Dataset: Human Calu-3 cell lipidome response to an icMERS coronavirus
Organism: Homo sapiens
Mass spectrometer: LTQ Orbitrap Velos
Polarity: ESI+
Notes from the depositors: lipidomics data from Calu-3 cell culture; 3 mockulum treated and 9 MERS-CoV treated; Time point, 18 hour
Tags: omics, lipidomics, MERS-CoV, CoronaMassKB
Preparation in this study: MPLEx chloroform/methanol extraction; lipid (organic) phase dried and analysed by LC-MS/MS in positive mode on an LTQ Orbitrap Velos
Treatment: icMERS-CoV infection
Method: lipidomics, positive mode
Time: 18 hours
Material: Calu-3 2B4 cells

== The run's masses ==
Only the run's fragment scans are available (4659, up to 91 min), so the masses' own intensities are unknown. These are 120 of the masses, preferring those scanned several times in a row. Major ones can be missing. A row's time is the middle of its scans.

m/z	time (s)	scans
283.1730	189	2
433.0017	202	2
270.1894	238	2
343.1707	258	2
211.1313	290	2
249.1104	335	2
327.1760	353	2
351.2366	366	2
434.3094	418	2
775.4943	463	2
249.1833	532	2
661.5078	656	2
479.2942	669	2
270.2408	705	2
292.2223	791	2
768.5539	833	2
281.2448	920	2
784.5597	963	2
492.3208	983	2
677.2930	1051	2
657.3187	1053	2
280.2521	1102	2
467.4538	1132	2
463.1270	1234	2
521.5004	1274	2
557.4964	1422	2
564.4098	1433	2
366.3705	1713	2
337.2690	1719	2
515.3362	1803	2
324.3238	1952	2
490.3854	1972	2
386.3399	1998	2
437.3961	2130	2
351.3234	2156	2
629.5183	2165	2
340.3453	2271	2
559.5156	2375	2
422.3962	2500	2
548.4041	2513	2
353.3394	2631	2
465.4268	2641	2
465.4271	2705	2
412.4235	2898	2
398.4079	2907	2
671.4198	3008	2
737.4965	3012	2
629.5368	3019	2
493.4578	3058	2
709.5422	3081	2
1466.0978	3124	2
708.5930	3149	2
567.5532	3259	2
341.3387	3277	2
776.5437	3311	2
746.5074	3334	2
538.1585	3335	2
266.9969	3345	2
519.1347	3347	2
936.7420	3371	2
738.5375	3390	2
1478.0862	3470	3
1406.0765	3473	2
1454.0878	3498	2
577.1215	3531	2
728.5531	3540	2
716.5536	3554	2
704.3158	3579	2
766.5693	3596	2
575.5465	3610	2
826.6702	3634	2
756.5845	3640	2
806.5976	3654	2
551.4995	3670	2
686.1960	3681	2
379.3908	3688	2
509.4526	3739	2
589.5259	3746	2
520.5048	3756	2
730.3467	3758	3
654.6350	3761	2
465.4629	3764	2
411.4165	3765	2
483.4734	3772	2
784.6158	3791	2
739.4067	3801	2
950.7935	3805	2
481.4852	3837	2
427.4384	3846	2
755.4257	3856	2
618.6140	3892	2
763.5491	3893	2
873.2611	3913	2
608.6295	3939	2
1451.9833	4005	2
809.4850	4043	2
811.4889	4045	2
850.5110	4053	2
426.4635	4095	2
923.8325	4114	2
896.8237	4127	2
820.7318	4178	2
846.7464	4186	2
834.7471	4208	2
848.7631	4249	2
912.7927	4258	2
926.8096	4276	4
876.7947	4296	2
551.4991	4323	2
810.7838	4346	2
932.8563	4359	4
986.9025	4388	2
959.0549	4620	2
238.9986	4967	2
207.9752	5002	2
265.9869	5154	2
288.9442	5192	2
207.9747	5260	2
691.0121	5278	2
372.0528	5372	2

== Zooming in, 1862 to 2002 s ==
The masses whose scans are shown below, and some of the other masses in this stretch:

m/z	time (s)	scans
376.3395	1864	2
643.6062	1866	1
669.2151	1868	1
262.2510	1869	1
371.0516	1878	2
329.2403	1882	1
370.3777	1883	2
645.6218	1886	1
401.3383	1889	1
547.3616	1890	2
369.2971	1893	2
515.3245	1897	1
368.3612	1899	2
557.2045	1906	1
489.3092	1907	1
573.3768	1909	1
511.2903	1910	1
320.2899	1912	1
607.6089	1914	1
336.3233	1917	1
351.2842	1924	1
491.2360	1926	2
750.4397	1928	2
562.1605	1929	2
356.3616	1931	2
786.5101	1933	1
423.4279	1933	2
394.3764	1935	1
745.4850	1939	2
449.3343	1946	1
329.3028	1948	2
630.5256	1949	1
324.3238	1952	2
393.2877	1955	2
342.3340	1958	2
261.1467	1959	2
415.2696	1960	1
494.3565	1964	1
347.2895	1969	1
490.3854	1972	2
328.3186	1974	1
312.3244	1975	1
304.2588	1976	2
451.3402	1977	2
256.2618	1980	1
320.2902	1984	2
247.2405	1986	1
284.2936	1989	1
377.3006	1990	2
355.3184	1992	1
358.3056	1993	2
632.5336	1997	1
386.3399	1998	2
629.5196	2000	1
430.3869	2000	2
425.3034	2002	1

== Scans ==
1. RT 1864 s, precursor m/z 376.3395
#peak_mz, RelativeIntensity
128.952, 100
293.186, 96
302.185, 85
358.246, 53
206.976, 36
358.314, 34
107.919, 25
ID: Best ion formula, uncertain: C21H46NO4+. A better scan would help confirm this.

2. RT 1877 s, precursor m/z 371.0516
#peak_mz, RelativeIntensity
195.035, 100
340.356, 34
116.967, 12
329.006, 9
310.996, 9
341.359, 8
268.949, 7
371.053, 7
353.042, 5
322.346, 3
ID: Likely metal adduct ion. A better scan would help confirm this.

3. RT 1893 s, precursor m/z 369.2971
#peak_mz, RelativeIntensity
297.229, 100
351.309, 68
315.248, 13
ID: Best ion formula, uncertain: C22H41O4+. A better scan would help confirm this. Some main peaks are unassigned, so the spectrum may be mixed.

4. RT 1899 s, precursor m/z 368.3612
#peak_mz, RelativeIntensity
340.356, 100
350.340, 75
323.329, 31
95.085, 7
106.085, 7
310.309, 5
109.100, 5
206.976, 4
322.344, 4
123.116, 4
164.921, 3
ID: Low-mass fragments fit 106.085 C4H12NO2+, 95.085 C7H11+.

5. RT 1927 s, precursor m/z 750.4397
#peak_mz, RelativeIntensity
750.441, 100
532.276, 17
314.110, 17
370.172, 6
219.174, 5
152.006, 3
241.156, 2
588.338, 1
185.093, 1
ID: Ion C44H61N3NaO6+, likely [M+Na]+ of C44H61N3O6; structure open.
Assigned peaks:
  152.006 C3H3N3NaO3+
  185.093 C11H14NaO+
  219.174 C15H23O+
  241.156 C15H22NaO+
  314.110 C14H17N3NaO4+
  370.172 C18H25N3NaO4+
  532.276 C29H39N3NaO5+
  588.338 C33H47N3NaO5+ loss of C11H14O
  750.441 C44H61N3NaO6+ (precursor)
Structure candidates for C44H61N3O6 [M+Na]+, most likely first:
  0.24 CC(C)(C)c1cc(Cn2c(=O)n(Cc3cc(C(C)(C)C)c(O)c(C(C)(C)C)c3)c(=O)n(Cc3cc(C(C)(C)C)c(O)c(C(C)(C)C)c3)c2=O)ccc1O
  0.03 CCCCc1cc(O)ccc1Cn1c(=O)n(Cc2cc(CCCC)c(O)c(CCCC)c2)c(=O)n(Cc2cc(CCCC)c(O)c(CCCC)c2)c1=O
  0.73 something else

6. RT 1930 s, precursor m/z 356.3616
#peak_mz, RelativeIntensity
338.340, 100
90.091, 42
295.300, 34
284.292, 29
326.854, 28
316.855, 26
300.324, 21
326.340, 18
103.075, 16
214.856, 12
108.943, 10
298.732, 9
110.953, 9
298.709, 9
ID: Low-mass fragments fit 103.075 C5H11O2+, 90.091 C4H12NO+.

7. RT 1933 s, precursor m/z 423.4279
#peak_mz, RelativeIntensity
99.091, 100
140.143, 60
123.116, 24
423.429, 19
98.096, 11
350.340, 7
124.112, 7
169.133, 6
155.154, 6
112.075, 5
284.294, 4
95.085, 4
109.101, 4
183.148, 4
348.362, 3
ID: [M+H]+ of C27H54N2O; a weak lead is N-(2,2,6,6-tetramethylpiperidin-4-yl)octadecanamide, CCCCCCCCCCCCCCCCCC(=O)NC1CC(C)(C)NC(C)(C)C1 or something close to it.
Assigned peaks:
  95.085 C7H11+
  98.096 C6H12N+
  99.091 C5H11N2+
  112.075 C6H10NO+
  123.116 C9H15+
  124.112 C8H14N+
  140.143 C9H18N+
  155.154 C9H19N2+
  169.133 C9H17N2O+
  284.294 C18H38NO+ loss of C9H17N
  350.340 C23H44NO+ loss of C4H11N
  423.429 C27H55N2O+ (precursor)

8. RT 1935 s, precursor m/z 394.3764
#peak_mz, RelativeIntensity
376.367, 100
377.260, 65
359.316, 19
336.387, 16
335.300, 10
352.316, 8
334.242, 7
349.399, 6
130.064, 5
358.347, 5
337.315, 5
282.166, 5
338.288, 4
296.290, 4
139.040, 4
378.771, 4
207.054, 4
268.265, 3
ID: Neutral losses: H2O to 376.367. Low-mass fragments fit 130.064 C9H8N+.

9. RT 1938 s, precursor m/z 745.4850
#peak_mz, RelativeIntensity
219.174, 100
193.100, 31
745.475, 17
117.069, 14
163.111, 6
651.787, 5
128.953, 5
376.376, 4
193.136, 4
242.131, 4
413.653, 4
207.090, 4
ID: [M+NH4]+ of C44H61N3O6; a weak lead is CC(C)(C)c1cc(O)ccc1Cn1c(=O)n(Cc2cc(C(C)(C)C)c(O)c(C(C)(C)C)c2)c(=O)n(Cc2cc(C(C)(C)C)c(O)c(C(C)(C)C)c2)c1=O or something close to it. This ion alone may not settle the call.
Assigned peaks:
  117.069 C9H9+
  163.111 C11H15O+
  193.100 C15H13+
  219.174 C15H23O+

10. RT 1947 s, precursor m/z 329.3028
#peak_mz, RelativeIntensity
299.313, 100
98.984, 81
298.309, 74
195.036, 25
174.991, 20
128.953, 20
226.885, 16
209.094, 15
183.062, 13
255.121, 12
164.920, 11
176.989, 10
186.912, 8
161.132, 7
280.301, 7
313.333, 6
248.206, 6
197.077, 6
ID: Best ion formula, uncertain: C20H41O3+. A better scan would help confirm this.

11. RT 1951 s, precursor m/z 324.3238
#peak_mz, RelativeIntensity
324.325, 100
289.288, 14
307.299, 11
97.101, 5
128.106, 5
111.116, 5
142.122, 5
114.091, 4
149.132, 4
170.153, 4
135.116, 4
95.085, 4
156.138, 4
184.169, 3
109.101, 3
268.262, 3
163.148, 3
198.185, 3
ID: Ion C21H42NO+, likely [M+H]+ of C21H41NO; structure open. Likely class: Fatty Acyls.
Assigned peaks:
  95.085 C7H11+
  97.101 C7H13+
  109.101 C8H13+
  111.116 C8H15+
  114.091 C6H12NO+
  128.106 C7H14NO+ loss of C14H28
  135.116 C10H15+
  142.122 C8H16NO+ loss of C13H26
  149.132 C11H17+
  156.138 C9H18NO+ loss of C12H24
  163.148 C12H19+
  170.153 C10H20NO+ loss of C11H22
  184.169 C11H22NO+ loss of C10H20
  198.185 C12H24NO+ loss of C9H18
  268.262 C17H34NO+ loss of C4H8
  289.288 C21H37+ loss of H2O + NH3
  307.299 C21H39O+ loss of NH3
  324.325 C21H42NO+ (precursor)

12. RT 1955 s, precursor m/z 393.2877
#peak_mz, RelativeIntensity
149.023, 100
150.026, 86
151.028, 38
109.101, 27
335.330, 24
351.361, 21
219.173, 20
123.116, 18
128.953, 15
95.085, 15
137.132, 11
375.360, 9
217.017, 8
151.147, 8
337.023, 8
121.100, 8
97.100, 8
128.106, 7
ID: Low-mass fragments fit 151.147 C11H19+, 137.132 C10H17+, 123.116 C9H15+, 121.100 C9H13+, 109.101 C8H13+, 97.100 C7H13+, 95.085 C7H11+.

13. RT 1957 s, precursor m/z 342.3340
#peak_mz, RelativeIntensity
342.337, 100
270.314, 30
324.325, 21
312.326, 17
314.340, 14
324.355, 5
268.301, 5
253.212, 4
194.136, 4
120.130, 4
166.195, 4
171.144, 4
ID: Ion C21H44NO2+, likely [M+H]+ of C21H43NO2; structure open.
Assigned peaks:
  270.314 C18H40N+ loss of C3H4O2
  312.326 C20H42NO+ loss of CH2O
  314.340 C20H44NO+ loss of CO
  324.325 C21H42NO+ loss of H2O
  342.337 C21H44NO2+ (precursor)
Structure candidates for C21H43NO2 [M+H]+, most likely first:
  0.13 CCCCCCCCCCCCCCCCCCNC(=O)CCO (in silico)
  0.87 something else

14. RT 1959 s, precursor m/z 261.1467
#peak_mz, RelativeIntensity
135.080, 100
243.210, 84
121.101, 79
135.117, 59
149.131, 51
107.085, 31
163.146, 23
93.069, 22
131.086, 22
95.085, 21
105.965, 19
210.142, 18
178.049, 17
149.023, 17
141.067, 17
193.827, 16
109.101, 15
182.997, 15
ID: Best ion formula, uncertain: C16H21O3+.
Assigned peaks:
  93.069 C7H9+ loss of C9H12O3
  95.085 C7H11+ loss of C9H10O3
  107.085 C8H11+ loss of C8H10O3
  109.101 C8H13+ loss of C8H8O3
  121.101 C9H13+ loss of C7H8O3
  131.086 C10H11+ loss of C6H10O3
  135.080 C9H11O+ loss of C7H10O2
  135.117 C10H15+ loss of C6H6O3
  149.023 C8H5O3+ loss of C8H16
  149.131 C11H17+ loss of C5H4O3

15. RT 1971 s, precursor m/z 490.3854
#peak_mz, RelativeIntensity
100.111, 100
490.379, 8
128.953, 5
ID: Best ion formula, uncertain: C30H52NO4+.
Assigned peaks:
  100.111 C6H14N+

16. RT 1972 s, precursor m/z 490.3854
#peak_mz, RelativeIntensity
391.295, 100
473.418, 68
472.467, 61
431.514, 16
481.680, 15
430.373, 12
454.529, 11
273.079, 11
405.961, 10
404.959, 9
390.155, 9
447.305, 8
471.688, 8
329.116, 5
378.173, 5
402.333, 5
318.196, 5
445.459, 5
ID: Best ion formula, uncertain: C30H52NO4+. Some main peaks are unassigned, so the spectrum may be mixed.

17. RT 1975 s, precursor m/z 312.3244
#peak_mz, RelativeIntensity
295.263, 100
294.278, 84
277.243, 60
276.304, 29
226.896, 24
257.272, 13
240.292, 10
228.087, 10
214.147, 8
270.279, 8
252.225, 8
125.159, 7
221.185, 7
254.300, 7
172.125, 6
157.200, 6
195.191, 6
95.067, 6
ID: Best ion formula, uncertain: C20H42NO+. A better scan would help confirm this.

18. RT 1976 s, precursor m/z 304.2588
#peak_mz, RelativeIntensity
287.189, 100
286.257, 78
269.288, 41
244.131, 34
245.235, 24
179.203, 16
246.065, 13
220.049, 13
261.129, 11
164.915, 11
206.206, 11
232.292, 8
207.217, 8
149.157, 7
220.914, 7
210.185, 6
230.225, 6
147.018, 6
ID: The ion is C18H35NNaO+. This ion alone may not settle the call. Some main peaks are unassigned, so the spectrum may be mixed.

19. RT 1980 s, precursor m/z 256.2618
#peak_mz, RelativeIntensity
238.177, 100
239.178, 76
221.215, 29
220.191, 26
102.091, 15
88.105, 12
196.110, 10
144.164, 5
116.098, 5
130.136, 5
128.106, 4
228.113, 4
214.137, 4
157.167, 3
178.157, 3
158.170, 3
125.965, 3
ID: Best ion formula, uncertain: C16H34NO+. A better scan would help confirm this. Some main peaks are unassigned, so the spectrum may be mixed.

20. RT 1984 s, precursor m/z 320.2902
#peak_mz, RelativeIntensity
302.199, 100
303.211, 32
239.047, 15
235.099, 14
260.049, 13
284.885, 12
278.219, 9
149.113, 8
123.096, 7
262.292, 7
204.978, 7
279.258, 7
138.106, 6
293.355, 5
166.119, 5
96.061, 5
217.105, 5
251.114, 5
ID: Best ion formula, uncertain: C19H39NNaO+. This ion alone may not settle the call. Some main peaks are unassigned, so the spectrum may be mixed.

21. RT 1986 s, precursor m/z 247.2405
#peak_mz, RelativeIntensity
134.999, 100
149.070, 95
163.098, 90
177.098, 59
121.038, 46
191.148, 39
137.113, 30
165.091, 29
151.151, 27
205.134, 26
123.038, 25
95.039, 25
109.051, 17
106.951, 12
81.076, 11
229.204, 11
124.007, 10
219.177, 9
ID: The ion is C18H31+. A better scan would help confirm this. Some main peaks are unassigned, so the spectrum may be mixed.

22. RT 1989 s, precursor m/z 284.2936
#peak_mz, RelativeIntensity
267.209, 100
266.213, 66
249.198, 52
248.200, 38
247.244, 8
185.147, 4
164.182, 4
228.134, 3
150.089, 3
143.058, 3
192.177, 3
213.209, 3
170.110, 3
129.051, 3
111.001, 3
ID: Best ion formula, uncertain: C18H38NO+. A better scan would help confirm this. Some main peaks are unassigned, so the spectrum may be mixed.

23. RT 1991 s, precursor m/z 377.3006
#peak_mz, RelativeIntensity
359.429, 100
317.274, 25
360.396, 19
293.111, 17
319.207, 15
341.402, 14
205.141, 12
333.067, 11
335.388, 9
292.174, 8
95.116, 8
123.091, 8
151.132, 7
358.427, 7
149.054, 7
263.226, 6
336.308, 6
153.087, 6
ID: Best ion formula, uncertain: C20H37N6O+. A better scan would help confirm this.

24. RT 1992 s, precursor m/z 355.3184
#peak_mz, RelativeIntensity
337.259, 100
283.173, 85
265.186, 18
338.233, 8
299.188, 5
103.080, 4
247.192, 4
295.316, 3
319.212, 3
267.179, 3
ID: The ion is C22H43O3+. A better scan would help confirm this. Some main peaks are unassigned, so the spectrum may be mixed.

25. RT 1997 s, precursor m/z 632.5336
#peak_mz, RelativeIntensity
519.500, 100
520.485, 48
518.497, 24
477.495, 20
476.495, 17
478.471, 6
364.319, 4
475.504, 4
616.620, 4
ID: Formula candidates: C36H75NO5P+ 0.09.

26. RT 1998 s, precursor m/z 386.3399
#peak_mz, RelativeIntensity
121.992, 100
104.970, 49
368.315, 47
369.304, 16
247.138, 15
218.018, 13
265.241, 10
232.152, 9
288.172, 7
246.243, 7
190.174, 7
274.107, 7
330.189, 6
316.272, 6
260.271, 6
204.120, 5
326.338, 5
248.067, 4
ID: The ion is C26H44NO+. A better scan would help confirm this.

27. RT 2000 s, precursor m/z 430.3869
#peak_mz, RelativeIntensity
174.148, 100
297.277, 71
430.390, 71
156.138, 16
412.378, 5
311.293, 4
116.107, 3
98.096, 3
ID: Ion C25H52NO4+, likely [M+H]+ of C25H51NO4; structure open. Likely class: Fatty Acyls.
Assigned peaks:
  156.138 C9H18NO+
  174.148 C9H20NO2+
  297.277 C19H37O2+ loss of C6H15NO2
  311.293 C20H39O2+ loss of C5H13NO2
  412.378 C25H50NO3+ loss of H2O
  430.390 C25H52NO4+ (precursor)
Structure candidates for C25H51NO4 [M+H]+, most likely first:
  0.17 CCCCCCCCCCCCCCCC(=O)OC(C)CN(CC(C)O)CC(C)O (in silico)
  0.83 something else

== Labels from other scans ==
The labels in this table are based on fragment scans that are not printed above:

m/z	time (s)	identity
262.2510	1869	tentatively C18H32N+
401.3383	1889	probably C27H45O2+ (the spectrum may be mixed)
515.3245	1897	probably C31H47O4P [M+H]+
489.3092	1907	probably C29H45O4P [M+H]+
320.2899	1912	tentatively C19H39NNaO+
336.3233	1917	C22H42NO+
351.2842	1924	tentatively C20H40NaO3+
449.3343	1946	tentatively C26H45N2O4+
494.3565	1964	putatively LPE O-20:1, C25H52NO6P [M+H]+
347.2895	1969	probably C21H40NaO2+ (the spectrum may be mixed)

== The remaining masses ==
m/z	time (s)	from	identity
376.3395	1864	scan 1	tentatively C21H46NO4+
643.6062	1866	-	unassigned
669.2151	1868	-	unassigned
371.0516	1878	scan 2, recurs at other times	probably a metal adduct ion (perhaps background, or a peak's tail)
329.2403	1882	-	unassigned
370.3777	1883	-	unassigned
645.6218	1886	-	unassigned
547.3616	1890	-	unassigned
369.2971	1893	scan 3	tentatively C22H41O4+ (the spectrum may be mixed)
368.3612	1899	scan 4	unassigned
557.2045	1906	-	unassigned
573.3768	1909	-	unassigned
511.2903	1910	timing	probably [M+Na]+ of the molecule that gives 489.3092 (C29H45O4P)
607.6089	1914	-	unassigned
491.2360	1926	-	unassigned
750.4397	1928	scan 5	probably C44H61N3O6 [M+Na]+
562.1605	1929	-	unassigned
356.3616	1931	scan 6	unassigned
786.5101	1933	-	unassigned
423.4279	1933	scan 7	tentatively N-(2,2,6,6-tetramethylpiperidin-4-yl)octadecanamide or an isomer, C27H54N2O [M+H]+, usually a lab contaminant
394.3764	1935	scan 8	unassigned
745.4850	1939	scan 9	tentatively CC(C)(C)c1cc(O)ccc1Cn1c(=O)n(Cc2cc(C(C)(C)C)c(O)c(C(C)(C)C)c2)c(=O)n(Cc2cc(C(C)(C)C)c(O)c(C(C)(C)C)c2)c1=O or an isomer, C44H61N3O6 [M+NH4]+, usually a lab contaminant
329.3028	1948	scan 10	tentatively C20H41O3+
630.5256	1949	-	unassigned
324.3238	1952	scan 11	probably C21H41NO [M+H]+
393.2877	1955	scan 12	unassigned
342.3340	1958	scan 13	probably C21H43NO2 [M+H]+
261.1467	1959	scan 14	tentatively C16H21O3+
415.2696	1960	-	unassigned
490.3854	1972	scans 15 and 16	tentatively C30H52NO4+
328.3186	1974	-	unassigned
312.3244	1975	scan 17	tentatively C20H42NO+
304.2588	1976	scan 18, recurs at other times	probably C18H35NNaO+ (the spectrum may be mixed) (perhaps background, or a peak's tail)
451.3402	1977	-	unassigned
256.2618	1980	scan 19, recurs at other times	tentatively C16H34NO+ (the spectrum may be mixed) (perhaps background, or a peak's tail)
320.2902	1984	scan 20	tentatively C19H39NNaO+ (the spectrum may be mixed)
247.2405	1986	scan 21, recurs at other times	probably C18H31+ (the spectrum may be mixed) (perhaps background, or a peak's tail)
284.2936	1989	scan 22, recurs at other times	tentatively C18H38NO+ (the spectrum may be mixed) (perhaps background, or a peak's tail)
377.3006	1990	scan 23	tentatively C20H37N6O+
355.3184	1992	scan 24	probably C22H43O3+ (the spectrum may be mixed)
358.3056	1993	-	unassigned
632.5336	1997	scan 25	unassigned
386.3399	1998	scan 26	probably C26H44NO+
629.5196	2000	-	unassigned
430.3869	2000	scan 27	probably C25H51NO4 [M+H]+
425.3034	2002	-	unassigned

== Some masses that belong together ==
- At 1907 s, 2 masses probably come from one molecule, C29H45O4P: 489.3092 [M+H]+ and 511.2903 [M+Na]+.